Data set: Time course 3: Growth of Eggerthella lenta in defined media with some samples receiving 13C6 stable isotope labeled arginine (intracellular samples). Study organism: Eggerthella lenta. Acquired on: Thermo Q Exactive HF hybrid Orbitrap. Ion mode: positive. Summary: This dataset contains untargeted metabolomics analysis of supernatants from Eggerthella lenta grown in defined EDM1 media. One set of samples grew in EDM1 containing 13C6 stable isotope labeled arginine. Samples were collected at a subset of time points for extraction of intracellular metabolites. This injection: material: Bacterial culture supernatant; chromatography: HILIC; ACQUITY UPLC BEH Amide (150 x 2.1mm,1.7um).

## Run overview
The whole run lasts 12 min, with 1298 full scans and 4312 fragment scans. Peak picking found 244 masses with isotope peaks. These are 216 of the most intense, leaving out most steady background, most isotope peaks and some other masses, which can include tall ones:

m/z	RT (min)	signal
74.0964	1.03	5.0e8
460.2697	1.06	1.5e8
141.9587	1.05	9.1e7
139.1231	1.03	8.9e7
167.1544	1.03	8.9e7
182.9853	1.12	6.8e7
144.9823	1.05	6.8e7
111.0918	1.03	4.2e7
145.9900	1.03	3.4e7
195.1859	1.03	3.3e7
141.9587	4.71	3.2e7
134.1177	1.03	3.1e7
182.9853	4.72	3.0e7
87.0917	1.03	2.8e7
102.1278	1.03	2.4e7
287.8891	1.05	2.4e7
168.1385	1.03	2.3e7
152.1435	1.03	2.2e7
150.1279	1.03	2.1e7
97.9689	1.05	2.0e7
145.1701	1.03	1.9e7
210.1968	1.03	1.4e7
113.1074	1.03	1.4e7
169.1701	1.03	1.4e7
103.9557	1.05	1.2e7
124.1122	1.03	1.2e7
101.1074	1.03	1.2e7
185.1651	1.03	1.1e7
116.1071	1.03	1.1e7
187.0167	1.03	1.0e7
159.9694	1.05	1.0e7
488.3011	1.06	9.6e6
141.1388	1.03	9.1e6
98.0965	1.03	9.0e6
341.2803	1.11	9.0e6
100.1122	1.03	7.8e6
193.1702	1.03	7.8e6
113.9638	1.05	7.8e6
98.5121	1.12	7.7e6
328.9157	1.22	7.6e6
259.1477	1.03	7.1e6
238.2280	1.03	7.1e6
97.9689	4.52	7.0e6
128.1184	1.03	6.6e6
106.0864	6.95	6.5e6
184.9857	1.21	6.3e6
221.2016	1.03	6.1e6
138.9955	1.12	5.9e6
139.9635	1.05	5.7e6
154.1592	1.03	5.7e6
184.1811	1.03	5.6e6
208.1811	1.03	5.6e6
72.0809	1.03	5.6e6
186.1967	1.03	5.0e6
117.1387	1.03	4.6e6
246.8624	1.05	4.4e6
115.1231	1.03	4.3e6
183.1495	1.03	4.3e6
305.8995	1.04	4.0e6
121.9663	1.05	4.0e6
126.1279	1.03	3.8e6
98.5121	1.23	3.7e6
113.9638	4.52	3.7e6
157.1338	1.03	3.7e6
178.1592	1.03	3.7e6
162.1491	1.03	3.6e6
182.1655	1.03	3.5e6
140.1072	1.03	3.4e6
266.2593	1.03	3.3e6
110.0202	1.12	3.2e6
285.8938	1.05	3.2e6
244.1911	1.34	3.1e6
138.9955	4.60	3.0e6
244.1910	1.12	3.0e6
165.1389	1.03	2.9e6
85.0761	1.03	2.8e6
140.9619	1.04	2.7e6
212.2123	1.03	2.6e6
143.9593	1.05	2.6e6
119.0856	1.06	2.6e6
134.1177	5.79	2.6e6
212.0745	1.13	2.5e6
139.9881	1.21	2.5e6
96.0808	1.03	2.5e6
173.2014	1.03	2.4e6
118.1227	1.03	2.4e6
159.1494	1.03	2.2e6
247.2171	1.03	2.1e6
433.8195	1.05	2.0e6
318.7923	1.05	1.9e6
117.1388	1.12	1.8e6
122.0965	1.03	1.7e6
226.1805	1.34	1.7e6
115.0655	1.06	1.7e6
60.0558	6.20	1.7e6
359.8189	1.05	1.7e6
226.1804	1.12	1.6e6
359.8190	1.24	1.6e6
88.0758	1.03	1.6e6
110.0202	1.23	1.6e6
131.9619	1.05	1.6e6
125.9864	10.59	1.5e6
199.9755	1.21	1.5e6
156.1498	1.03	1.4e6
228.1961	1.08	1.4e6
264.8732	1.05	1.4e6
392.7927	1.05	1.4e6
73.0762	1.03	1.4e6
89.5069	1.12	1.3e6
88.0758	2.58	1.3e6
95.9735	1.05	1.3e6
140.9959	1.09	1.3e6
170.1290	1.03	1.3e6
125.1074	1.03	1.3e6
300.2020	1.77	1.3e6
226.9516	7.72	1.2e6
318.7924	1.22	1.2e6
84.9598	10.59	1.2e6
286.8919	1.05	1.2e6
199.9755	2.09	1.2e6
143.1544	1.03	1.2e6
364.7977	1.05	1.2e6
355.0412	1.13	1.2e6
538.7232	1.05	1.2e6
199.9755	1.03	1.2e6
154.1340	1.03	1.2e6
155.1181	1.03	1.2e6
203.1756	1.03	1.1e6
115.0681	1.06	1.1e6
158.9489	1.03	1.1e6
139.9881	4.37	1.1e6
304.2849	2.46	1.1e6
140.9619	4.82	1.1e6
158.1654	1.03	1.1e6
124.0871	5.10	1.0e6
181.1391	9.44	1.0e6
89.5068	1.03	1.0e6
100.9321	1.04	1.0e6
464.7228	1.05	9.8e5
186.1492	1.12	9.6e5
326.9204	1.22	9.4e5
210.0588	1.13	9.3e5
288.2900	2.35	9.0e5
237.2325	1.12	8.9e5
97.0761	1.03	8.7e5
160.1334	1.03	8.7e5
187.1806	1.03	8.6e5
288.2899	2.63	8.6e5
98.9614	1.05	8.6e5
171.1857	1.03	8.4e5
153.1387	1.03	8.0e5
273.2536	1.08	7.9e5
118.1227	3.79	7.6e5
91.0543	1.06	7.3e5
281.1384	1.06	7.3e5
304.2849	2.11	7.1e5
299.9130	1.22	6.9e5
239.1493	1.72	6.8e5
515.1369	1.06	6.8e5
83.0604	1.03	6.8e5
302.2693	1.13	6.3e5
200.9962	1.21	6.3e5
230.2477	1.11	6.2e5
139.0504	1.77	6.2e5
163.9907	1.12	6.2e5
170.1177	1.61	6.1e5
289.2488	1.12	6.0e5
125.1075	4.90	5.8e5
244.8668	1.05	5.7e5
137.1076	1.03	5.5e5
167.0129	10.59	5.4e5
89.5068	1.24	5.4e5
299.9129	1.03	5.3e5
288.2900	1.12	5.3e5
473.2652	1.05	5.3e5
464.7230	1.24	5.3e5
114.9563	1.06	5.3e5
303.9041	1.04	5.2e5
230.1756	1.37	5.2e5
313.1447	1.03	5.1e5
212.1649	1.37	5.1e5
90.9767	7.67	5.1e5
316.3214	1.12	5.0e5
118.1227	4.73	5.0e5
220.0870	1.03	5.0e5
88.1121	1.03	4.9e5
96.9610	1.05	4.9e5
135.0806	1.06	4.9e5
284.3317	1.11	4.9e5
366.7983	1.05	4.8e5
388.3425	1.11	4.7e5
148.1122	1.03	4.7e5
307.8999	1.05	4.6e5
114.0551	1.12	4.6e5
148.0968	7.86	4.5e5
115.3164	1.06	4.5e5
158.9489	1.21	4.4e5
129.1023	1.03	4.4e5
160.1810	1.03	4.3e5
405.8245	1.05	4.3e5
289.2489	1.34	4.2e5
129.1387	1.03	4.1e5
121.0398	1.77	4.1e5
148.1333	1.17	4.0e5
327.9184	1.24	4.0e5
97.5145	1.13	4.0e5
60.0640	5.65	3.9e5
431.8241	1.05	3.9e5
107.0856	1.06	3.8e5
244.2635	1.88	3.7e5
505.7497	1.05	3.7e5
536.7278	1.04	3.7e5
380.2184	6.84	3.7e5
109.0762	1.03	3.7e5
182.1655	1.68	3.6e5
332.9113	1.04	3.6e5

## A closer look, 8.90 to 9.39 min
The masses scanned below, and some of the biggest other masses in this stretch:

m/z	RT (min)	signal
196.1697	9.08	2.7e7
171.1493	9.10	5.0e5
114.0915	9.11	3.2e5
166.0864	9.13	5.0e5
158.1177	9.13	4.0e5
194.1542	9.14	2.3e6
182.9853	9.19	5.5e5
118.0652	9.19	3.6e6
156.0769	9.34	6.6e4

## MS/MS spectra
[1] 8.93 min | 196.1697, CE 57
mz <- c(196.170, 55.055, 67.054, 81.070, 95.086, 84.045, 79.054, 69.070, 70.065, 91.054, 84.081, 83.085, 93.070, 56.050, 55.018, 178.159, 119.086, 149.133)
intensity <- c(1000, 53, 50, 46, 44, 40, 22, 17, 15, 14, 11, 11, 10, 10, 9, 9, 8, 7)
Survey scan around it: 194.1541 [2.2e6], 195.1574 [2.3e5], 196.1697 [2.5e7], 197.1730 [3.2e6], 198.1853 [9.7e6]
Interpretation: The ion is C12H22NO+.
Annotated peaks: 196.170 C12H22NO+ precursor; 178.159 C12H20N+ (loss of H2O); 149.133 C11H17+ (loss of CH5NO); 119.086 C9H11+; 95.086 C7H11+; 93.070 C7H9+; 91.054 C7H7+; 84.081 C5H10N+; 84.045 C4H6NO+; 83.085 C6H11+; 81.070 C6H9+; 79.054 C6H7+; 70.065 C4H8N+; 69.070 C5H9+; 67.054 C5H7+; 56.050 C3H6N+; 55.055 C4H7+; 55.018 C3H3O+

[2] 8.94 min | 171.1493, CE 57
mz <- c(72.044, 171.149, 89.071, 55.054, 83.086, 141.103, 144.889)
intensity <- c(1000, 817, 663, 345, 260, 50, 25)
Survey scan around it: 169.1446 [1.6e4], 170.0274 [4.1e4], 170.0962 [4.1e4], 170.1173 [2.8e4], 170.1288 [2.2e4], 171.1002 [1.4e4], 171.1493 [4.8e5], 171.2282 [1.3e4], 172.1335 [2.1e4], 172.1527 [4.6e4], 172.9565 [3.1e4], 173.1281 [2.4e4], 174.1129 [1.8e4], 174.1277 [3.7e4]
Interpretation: C9H19N2O+; most likely C9H18N2O as [M+H]+. No structure assigned.
Ranked candidates for C9H18N2O [M+H]+: 3-Cyclohexyl-1,1-dimethylurea, CN(C)C(=O)NC1CCCCC1 (28%); something else (72%)
Annotated peaks: 171.149 C9H19N2O+ precursor; 141.103 C7H13N2O+ (loss of C2H6); 89.071 C3H9N2O+ (loss of C6H10); 83.086 C6H11+ (loss of C3H8N2O); 72.044 C3H6NO+ (loss of C6H13N); 55.054 C4H7+

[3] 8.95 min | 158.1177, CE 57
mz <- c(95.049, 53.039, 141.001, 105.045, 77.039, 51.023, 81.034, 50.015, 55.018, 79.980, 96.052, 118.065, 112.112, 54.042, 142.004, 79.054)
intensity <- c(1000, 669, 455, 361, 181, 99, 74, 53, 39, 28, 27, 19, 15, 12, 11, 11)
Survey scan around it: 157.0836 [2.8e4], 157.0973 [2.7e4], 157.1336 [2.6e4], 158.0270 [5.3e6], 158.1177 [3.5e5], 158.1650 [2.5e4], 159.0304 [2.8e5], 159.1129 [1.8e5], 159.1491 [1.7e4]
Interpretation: The ion is C8H16NO2+.
Annotated peaks: 95.049 C6H7O+; 81.034 C5H5O+; 77.039 C6H5+; 53.039 C4H5+; 51.023 C4H3+

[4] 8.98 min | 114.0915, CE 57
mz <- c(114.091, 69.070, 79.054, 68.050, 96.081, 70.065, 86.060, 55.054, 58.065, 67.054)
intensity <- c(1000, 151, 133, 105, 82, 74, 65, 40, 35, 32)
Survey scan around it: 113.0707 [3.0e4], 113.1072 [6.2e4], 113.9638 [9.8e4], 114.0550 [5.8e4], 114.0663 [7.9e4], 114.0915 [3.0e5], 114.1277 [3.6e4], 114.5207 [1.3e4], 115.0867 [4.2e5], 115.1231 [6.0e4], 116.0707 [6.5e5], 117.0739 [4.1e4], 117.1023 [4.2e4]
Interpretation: The ion is C6H12NO+.
Annotated peaks: 114.091 C6H12NO+ precursor; 96.081 C6H10N+ (loss of H2O); 86.060 C4H8NO+ (loss of C2H4); 79.054 C6H7+ (loss of H2O + NH3); 70.065 C4H8N+ (loss of C2H4O); 69.070 C5H9+ (loss of CH3NO); 68.050 C4H6N+ (loss of C2H6O); 67.054 C5H7+ (loss of CH5NO); 58.065 C3H8N+ (loss of C3H4O); 55.054 C4H7+ (loss of C2H5NO)

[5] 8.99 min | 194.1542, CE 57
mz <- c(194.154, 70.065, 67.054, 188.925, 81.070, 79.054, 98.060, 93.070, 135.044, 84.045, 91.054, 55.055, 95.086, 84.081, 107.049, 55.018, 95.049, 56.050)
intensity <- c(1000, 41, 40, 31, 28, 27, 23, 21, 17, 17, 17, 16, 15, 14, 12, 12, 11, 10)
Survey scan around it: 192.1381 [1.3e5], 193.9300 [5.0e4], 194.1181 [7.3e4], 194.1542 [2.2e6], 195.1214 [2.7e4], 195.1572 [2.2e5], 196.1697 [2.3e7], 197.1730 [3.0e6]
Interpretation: The ion is C12H20NO+.
Annotated peaks: 194.154 C12H20NO+ precursor; 107.049 C7H7O+ (loss of C5H13N); 98.060 C5H8NO+ (loss of C7H12); 95.086 C7H11+ (loss of C5H9NO); 95.049 C6H7O+ (loss of C6H13N); 93.070 C7H9+; 91.054 C7H7+; 84.081 C5H10N+; 84.045 C4H6NO+; 81.070 C6H9+; 79.054 C6H7+; 70.065 C4H8N+; 67.054 C5H7+; 56.050 C3H6N+; 55.055 C4H7+; 55.018 C3H3O+

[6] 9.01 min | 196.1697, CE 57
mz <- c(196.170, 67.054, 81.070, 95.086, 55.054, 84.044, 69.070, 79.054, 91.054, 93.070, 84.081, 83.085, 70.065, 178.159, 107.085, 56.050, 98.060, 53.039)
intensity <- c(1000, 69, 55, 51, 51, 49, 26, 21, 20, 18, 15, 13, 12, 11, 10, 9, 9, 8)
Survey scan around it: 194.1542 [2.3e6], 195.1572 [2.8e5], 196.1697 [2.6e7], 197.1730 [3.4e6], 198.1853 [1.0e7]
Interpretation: C12H22NO+; most likely C12H21NO as [M+H]+. No structure assigned.
Ranked candidates for C12H21NO [M+H]+: 5-[(E)-oct-1-enyl]pyrrolidin-2-one, CCCCCCC=CC1CCC(=O)N1 (16%); something else (84%)
Annotated peaks: 196.170 C12H22NO+ precursor; 178.159 C12H20N+ (loss of H2O); 107.085 C8H11+ (loss of C4H11NO); 98.060 C5H8NO+ (loss of C7H14); 95.086 C7H11+; 93.070 C7H9+; 91.054 C7H7+; 84.081 C5H10N+; 84.044 C4H6NO+; 83.085 C6H11+; 81.070 C6H9+; 79.054 C6H7+; 70.065 C4H8N+; 69.070 C5H9+; 67.054 C5H7+; 56.050 C3H6N+; 55.054 C4H7+; 53.039 C4H5+

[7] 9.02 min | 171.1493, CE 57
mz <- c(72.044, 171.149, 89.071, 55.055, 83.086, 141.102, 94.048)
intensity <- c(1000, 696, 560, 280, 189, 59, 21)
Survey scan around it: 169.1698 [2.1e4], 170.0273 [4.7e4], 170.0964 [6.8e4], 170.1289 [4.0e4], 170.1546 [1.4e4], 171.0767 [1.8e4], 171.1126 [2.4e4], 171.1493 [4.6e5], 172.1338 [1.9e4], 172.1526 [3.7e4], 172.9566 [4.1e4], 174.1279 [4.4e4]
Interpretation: C9H19N2O+; most likely C9H18N2O as [M+H]+. No structure assigned.
Ranked candidates for C9H18N2O [M+H]+: 3-Cyclohexyl-1,1-dimethylurea, CN(C)C(=O)NC1CCCCC1 (28%); something else (72%)
Annotated peaks: 171.149 C9H19N2O+ precursor; 141.102 C7H13N2O+ (loss of C2H6); 89.071 C3H9N2O+ (loss of C6H10); 83.086 C6H11+ (loss of C3H8N2O); 72.044 C3H6NO+ (loss of C6H13N); 55.055 C4H7+

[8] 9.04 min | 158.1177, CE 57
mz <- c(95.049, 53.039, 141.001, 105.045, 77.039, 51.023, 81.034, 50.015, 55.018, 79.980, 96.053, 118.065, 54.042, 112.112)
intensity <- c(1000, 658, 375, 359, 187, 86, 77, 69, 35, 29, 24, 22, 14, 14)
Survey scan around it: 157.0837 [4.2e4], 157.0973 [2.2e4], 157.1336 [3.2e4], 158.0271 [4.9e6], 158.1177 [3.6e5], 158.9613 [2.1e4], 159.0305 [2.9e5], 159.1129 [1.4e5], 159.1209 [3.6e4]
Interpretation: The ion is C8H16NO2+.
Annotated peaks: 95.049 C6H7O+; 81.034 C5H5O+; 77.039 C6H5+; 53.039 C4H5+; 51.023 C4H3+

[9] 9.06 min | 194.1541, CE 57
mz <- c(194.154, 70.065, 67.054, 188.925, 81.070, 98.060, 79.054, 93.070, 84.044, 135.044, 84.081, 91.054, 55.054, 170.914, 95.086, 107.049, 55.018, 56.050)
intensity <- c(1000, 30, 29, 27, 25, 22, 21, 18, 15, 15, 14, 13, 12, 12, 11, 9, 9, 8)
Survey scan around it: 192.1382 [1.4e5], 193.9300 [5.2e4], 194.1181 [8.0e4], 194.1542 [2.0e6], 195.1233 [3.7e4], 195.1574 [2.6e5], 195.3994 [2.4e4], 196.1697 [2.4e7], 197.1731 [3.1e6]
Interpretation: The ion is C12H20NO+.
Annotated peaks: 194.154 C12H20NO+ precursor; 107.049 C7H7O+ (loss of C5H13N); 98.060 C5H8NO+ (loss of C7H12); 95.086 C7H11+ (loss of C5H9NO); 93.070 C7H9+; 91.054 C7H7+; 84.081 C5H10N+; 84.044 C4H6NO+; 81.070 C6H9+; 79.054 C6H7+; 70.065 C4H8N+; 67.054 C5H7+; 56.050 C3H6N+; 55.054 C4H7+; 55.018 C3H3O+

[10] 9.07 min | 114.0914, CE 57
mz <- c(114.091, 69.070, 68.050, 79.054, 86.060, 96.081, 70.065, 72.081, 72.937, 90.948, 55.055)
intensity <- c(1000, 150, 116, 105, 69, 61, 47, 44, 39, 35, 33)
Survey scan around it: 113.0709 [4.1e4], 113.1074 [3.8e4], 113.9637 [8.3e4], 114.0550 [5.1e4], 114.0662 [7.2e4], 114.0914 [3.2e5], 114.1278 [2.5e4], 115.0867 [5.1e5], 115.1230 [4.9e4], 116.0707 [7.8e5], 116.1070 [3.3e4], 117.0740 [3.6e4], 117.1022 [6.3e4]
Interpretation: The ion is C6H12NO+.
Annotated peaks: 114.091 C6H12NO+ precursor; 96.081 C6H10N+ (loss of H2O); 86.060 C4H8NO+ (loss of C2H4); 79.054 C6H7+ (loss of H2O + NH3); 72.081 C4H10N+ (loss of C2H2O); 70.065 C4H8N+ (loss of C2H4O); 69.070 C5H9+ (loss of CH3NO); 68.050 C4H6N+ (loss of C2H6O); 55.055 C4H7+ (loss of C2H5NO)

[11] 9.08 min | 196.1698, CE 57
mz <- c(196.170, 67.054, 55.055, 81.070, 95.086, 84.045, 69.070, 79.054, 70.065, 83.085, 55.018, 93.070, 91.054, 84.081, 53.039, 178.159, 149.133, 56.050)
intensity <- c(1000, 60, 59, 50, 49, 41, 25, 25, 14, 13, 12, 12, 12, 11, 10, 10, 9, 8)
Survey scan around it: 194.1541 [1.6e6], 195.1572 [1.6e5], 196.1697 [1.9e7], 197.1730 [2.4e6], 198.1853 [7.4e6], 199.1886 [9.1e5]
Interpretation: C12H22NO+; most likely C12H21NO as [M+H]+. No structure assigned.
Ranked candidates for C12H21NO [M+H]+: 5-[(E)-oct-1-enyl]pyrrolidin-2-one, CCCCCCC=CC1CCC(=O)N1 (16%); something else (84%)
Annotated peaks: 196.170 C12H22NO+ precursor; 178.159 C12H20N+ (loss of H2O); 149.133 C11H17+ (loss of CH5NO); 95.086 C7H11+; 93.070 C7H9+; 91.054 C7H7+; 84.081 C5H10N+; 84.045 C4H6NO+; 83.085 C6H11+; 81.070 C6H9+; 79.054 C6H7+; 70.065 C4H8N+; 69.070 C5H9+; 67.054 C5H7+; 56.050 C3H6N+; 55.055 C4H7+; 55.018 C3H3O+; 53.039 C4H5+

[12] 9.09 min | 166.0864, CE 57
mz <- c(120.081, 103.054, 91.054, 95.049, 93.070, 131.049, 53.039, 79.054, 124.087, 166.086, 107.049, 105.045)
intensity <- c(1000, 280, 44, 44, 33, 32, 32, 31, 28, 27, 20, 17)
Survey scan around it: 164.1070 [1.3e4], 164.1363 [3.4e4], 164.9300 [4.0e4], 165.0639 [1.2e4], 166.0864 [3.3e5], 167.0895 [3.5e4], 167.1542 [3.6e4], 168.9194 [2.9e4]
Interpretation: Neutral formula C9H11NO2 ([M+H]+); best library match Phenylalanine, SMILES NC(Cc1ccccc1)C(=O)O. Class: Organic acids and derivatives / Carboxylic acids and derivatives.
Annotated peaks: 166.086 C9H12NO2+ precursor; 120.081 C8H10N+ (loss of CH2O2); 107.049 C7H7O+ (loss of C2H5NO); 103.054 C8H7+ (loss of CH5NO2); 95.049 C6H7O+ (loss of C3H5NO); 93.070 C7H9+ (loss of C2H3NO2); 91.054 C7H7+ (loss of C2H5NO2); 79.054 C6H7+ (loss of C3H5NO2); 53.039 C4H5+

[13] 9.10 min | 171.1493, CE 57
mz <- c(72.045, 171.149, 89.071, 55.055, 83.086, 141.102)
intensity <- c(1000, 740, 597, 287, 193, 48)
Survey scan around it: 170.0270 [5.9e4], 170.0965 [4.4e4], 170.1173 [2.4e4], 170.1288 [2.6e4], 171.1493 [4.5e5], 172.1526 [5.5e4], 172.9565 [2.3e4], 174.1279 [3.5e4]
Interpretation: C9H19N2O+; most likely C9H18N2O as [M+H]+. No structure assigned.
Ranked candidates for C9H18N2O [M+H]+: 3-Cyclohexyl-1,1-dimethylurea, CN(C)C(=O)NC1CCCCC1 (28%); something else (72%)
Annotated peaks: 171.149 C9H19N2O+ precursor; 141.102 C7H13N2O+ (loss of C2H6); 89.071 C3H9N2O+ (loss of C6H10); 83.086 C6H11+ (loss of C3H8N2O); 72.045 C3H6NO+ (loss of C6H13N); 55.055 C4H7+

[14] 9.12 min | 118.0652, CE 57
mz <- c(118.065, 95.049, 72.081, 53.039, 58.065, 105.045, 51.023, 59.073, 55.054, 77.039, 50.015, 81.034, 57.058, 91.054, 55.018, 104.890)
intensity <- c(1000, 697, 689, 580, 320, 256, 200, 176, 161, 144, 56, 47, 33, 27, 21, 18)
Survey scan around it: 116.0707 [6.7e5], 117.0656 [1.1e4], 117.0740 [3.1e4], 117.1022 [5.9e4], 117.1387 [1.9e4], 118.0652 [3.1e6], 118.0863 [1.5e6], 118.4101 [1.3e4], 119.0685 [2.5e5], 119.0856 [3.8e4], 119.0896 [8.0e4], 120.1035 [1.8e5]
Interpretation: The ion is C8H8N+.

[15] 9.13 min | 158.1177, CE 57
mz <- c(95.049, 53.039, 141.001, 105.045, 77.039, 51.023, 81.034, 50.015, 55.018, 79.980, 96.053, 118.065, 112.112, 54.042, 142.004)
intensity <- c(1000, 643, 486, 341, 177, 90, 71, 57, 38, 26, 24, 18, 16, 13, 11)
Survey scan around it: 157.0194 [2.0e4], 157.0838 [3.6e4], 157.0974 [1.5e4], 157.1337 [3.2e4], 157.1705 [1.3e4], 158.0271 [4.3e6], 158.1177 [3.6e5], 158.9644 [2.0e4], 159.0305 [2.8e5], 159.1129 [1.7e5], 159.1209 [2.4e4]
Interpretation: The ion is C8H16NO2+.
Annotated peaks: 95.049 C6H7O+; 81.034 C5H5O+; 77.039 C6H5+; 53.039 C4H5+; 51.023 C4H3+

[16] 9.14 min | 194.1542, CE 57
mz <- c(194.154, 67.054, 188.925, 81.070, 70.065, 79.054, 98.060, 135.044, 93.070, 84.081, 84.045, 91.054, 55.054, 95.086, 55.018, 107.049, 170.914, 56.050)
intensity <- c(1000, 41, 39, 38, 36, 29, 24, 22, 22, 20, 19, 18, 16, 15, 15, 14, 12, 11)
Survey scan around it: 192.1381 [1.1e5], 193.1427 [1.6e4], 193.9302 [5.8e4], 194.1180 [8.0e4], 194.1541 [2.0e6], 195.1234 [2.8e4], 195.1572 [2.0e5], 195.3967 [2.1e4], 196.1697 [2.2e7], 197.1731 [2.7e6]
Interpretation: The ion is C12H20NO+.
Annotated peaks: 194.154 C12H20NO+ precursor; 107.049 C7H7O+ (loss of C5H13N); 98.060 C5H8NO+ (loss of C7H12); 95.086 C7H11+ (loss of C5H9NO); 93.070 C7H9+; 91.054 C7H7+; 84.081 C5H10N+; 84.045 C4H6NO+; 81.070 C6H9+; 79.054 C6H7+; 70.065 C4H8N+; 67.054 C5H7+; 56.050 C3H6N+; 55.054 C4H7+; 55.018 C3H3O+

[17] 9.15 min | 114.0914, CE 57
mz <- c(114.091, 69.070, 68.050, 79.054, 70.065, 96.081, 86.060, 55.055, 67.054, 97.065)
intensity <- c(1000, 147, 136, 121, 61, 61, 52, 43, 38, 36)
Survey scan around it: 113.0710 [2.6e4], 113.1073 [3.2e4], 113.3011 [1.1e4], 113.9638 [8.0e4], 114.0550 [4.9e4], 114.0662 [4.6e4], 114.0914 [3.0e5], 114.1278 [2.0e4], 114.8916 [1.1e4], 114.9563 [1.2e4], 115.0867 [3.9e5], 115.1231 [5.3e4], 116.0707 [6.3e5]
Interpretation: The ion is C6H12NO+.
Annotated peaks: 114.091 C6H12NO+ precursor; 97.065 C6H9O+ (loss of NH3); 96.081 C6H10N+ (loss of H2O); 86.060 C4H8NO+ (loss of C2H4); 79.054 C6H7+ (loss of H2O + NH3); 70.065 C4H8N+ (loss of C2H4O); 69.070 C5H9+ (loss of CH3NO); 68.050 C4H6N+ (loss of C2H6O); 67.054 C5H7+ (loss of CH5NO); 55.055 C4H7+ (loss of C2H5NO)

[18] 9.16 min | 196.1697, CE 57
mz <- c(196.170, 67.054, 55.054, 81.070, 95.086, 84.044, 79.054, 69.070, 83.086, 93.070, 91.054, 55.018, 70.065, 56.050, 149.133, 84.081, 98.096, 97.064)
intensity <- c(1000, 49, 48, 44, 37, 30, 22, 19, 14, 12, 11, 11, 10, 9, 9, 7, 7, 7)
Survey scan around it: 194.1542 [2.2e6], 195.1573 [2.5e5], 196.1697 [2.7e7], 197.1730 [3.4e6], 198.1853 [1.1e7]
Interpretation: C12H22NO+; most likely C12H21NO as [M+H]+. No structure assigned.
Ranked candidates for C12H21NO [M+H]+: 5-[(E)-oct-1-enyl]pyrrolidin-2-one, CCCCCCC=CC1CCC(=O)N1 (16%); something else (84%)
Annotated peaks: 196.170 C12H22NO+ precursor; 149.133 C11H17+ (loss of CH5NO); 98.096 C6H12N+ (loss of C6H10O); 97.064 C6H9O+ (loss of C6H13N); 95.086 C7H11+; 93.070 C7H9+; 91.054 C7H7+; 84.081 C5H10N+; 84.044 C4H6NO+; 83.086 C6H11+; 81.070 C6H9+; 79.054 C6H7+; 70.065 C4H8N+; 69.070 C5H9+; 67.054 C5H7+; 56.050 C3H6N+; 55.054 C4H7+; 55.018 C3H3O+

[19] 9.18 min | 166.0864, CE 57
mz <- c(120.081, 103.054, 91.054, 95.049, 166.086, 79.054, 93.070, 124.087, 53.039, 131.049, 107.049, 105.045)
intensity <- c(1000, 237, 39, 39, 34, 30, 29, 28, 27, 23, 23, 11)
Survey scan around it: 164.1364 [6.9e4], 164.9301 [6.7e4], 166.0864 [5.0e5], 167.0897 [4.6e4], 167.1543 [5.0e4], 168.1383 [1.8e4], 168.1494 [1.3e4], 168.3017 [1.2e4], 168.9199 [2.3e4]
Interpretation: Phenylalanine, C9H11NO2, [M+H]+, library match (level 2). SMILES NC(Cc1ccccc1)C(=O)O. Belongs to Organic acids and derivatives / Carboxylic acids and derivatives.
Annotated peaks: 166.086 C9H12NO2+ precursor; 131.049 C9H7O+ (loss of H2O + NH3); 120.081 C8H10N+ (loss of CH2O2); 107.049 C7H7O+ (loss of C2H5NO); 103.054 C8H7+ (loss of CH5NO2); 93.070 C7H9+ (loss of C2H3NO2); 91.054 C7H7+ (loss of C2H5NO2); 79.054 C6H7+ (loss of C3H5NO2)

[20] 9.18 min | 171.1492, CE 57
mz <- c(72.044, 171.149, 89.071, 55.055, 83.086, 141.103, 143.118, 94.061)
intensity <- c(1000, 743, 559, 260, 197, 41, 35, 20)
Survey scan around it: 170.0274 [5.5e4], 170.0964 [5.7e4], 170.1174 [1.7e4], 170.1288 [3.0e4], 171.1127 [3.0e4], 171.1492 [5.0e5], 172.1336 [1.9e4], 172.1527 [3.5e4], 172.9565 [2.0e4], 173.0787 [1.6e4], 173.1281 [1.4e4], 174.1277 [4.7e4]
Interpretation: C9H19N2O+; most likely C9H18N2O as [M+H]+. No structure assigned.
Ranked candidates for C9H18N2O [M+H]+: 3-Cyclohexyl-1,1-dimethylurea, CN(C)C(=O)NC1CCCCC1 (28%); something else (72%)
Annotated peaks: 171.149 C9H19N2O+ precursor; 141.103 C7H13N2O+ (loss of C2H6); 89.071 C3H9N2O+ (loss of C6H10); 83.086 C6H11+ (loss of C3H8N2O); 72.044 C3H6NO+ (loss of C6H13N); 55.055 C4H7+

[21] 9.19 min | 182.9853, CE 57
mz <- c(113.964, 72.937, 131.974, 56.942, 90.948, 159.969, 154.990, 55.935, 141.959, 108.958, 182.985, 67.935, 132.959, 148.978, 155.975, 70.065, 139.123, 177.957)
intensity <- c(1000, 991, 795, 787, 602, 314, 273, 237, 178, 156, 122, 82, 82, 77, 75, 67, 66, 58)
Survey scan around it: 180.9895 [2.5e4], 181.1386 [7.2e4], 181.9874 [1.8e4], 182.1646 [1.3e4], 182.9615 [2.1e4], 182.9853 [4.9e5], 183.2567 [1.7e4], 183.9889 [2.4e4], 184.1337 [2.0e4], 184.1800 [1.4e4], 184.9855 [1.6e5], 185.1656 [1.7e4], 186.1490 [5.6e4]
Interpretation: Reads as inorganic or metal-containing ion.

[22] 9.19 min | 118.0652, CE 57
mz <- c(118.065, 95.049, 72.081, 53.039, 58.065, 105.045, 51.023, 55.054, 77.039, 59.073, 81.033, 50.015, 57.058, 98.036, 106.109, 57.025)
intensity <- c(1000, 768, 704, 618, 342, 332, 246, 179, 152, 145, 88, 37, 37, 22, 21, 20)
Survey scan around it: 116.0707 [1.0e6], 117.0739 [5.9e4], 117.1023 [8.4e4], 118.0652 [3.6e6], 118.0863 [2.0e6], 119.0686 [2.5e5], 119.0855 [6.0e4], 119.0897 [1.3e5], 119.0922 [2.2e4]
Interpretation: The ion is C8H8N+.

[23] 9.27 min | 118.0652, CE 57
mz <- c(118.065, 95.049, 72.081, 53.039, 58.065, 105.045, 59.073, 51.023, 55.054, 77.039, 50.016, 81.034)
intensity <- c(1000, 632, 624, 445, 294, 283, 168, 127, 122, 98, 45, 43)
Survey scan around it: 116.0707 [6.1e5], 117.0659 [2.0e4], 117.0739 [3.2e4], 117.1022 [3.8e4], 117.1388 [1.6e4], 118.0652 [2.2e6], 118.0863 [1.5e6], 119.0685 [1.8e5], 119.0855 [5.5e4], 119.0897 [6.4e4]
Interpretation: The ion is C8H8N+.

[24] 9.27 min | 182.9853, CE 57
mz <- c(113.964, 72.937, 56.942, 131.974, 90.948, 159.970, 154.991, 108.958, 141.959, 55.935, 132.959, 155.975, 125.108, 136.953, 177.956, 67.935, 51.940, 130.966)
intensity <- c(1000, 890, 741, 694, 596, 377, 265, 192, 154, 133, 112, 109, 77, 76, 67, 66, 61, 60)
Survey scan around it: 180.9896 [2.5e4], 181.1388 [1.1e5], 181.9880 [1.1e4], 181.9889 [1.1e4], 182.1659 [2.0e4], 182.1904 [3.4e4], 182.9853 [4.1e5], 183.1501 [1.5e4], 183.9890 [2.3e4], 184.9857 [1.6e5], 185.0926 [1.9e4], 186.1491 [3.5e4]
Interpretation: Reads as inorganic or metal-containing ion.

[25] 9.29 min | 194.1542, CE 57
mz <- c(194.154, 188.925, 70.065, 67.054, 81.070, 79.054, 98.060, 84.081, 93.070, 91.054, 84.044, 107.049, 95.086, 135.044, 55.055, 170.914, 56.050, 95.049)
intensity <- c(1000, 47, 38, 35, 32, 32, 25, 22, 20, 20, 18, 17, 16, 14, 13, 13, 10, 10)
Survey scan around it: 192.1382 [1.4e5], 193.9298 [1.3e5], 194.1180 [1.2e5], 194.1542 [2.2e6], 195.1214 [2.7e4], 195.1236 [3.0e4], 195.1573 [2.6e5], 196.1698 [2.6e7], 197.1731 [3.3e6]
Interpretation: The ion is C12H20NO+.
Annotated peaks: 194.154 C12H20NO+ precursor; 107.049 C7H7O+ (loss of C5H13N); 98.060 C5H8NO+ (loss of C7H12); 95.086 C7H11+ (loss of C5H9NO); 95.049 C6H7O+ (loss of C6H13N); 93.070 C7H9+; 91.054 C7H7+; 84.081 C5H10N+; 84.044 C4H6NO+; 81.070 C6H9+; 79.054 C6H7+; 70.065 C4H8N+; 67.054 C5H7+; 56.050 C3H6N+; 55.055 C4H7+

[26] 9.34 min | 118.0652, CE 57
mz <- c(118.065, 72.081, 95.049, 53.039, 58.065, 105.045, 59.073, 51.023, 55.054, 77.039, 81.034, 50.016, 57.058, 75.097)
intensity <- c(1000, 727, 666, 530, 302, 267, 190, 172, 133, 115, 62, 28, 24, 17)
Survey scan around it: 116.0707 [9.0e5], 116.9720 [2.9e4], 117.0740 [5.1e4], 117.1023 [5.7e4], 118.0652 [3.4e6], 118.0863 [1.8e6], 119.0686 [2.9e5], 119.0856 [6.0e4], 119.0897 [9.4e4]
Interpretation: The ion is C8H8N+.

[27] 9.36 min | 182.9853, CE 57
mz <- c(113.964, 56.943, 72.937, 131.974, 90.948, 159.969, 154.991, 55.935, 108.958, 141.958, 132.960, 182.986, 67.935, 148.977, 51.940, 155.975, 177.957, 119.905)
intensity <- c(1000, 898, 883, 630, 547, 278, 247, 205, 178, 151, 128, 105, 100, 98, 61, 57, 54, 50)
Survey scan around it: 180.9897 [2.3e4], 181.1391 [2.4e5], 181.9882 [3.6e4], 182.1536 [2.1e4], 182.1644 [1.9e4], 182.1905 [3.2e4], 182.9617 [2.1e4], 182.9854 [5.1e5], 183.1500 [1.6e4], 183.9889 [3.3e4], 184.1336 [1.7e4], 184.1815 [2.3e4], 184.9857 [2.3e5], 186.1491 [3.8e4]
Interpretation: Reads as inorganic or metal-containing ion.

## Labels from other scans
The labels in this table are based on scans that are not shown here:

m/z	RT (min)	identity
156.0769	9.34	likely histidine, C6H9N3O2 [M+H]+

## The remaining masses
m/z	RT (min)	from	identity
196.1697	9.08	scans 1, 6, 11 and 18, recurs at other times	probably C12H21NO [M+H]+ (perhaps background, or a peak's tail)
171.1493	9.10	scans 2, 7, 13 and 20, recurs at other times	probably C9H18N2O [M+H]+ (perhaps background, or a peak's tail)
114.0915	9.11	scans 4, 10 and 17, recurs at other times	C6H12NO+ (perhaps background, or a peak's tail)
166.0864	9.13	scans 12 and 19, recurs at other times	putatively Phenylalanine, C9H11NO2 [M+H]+ (perhaps background, or a peak's tail)
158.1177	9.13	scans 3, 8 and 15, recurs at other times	C8H16NO2+ (perhaps background, or a peak's tail)
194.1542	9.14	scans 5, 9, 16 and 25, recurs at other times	C12H20NO+ (perhaps background, or a peak's tail)
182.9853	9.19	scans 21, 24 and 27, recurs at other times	probably an inorganic or metal-containing ion (perhaps background, or a peak's tail)
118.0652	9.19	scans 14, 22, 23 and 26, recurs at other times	probably C8H8N+ (perhaps background, or a peak's tail)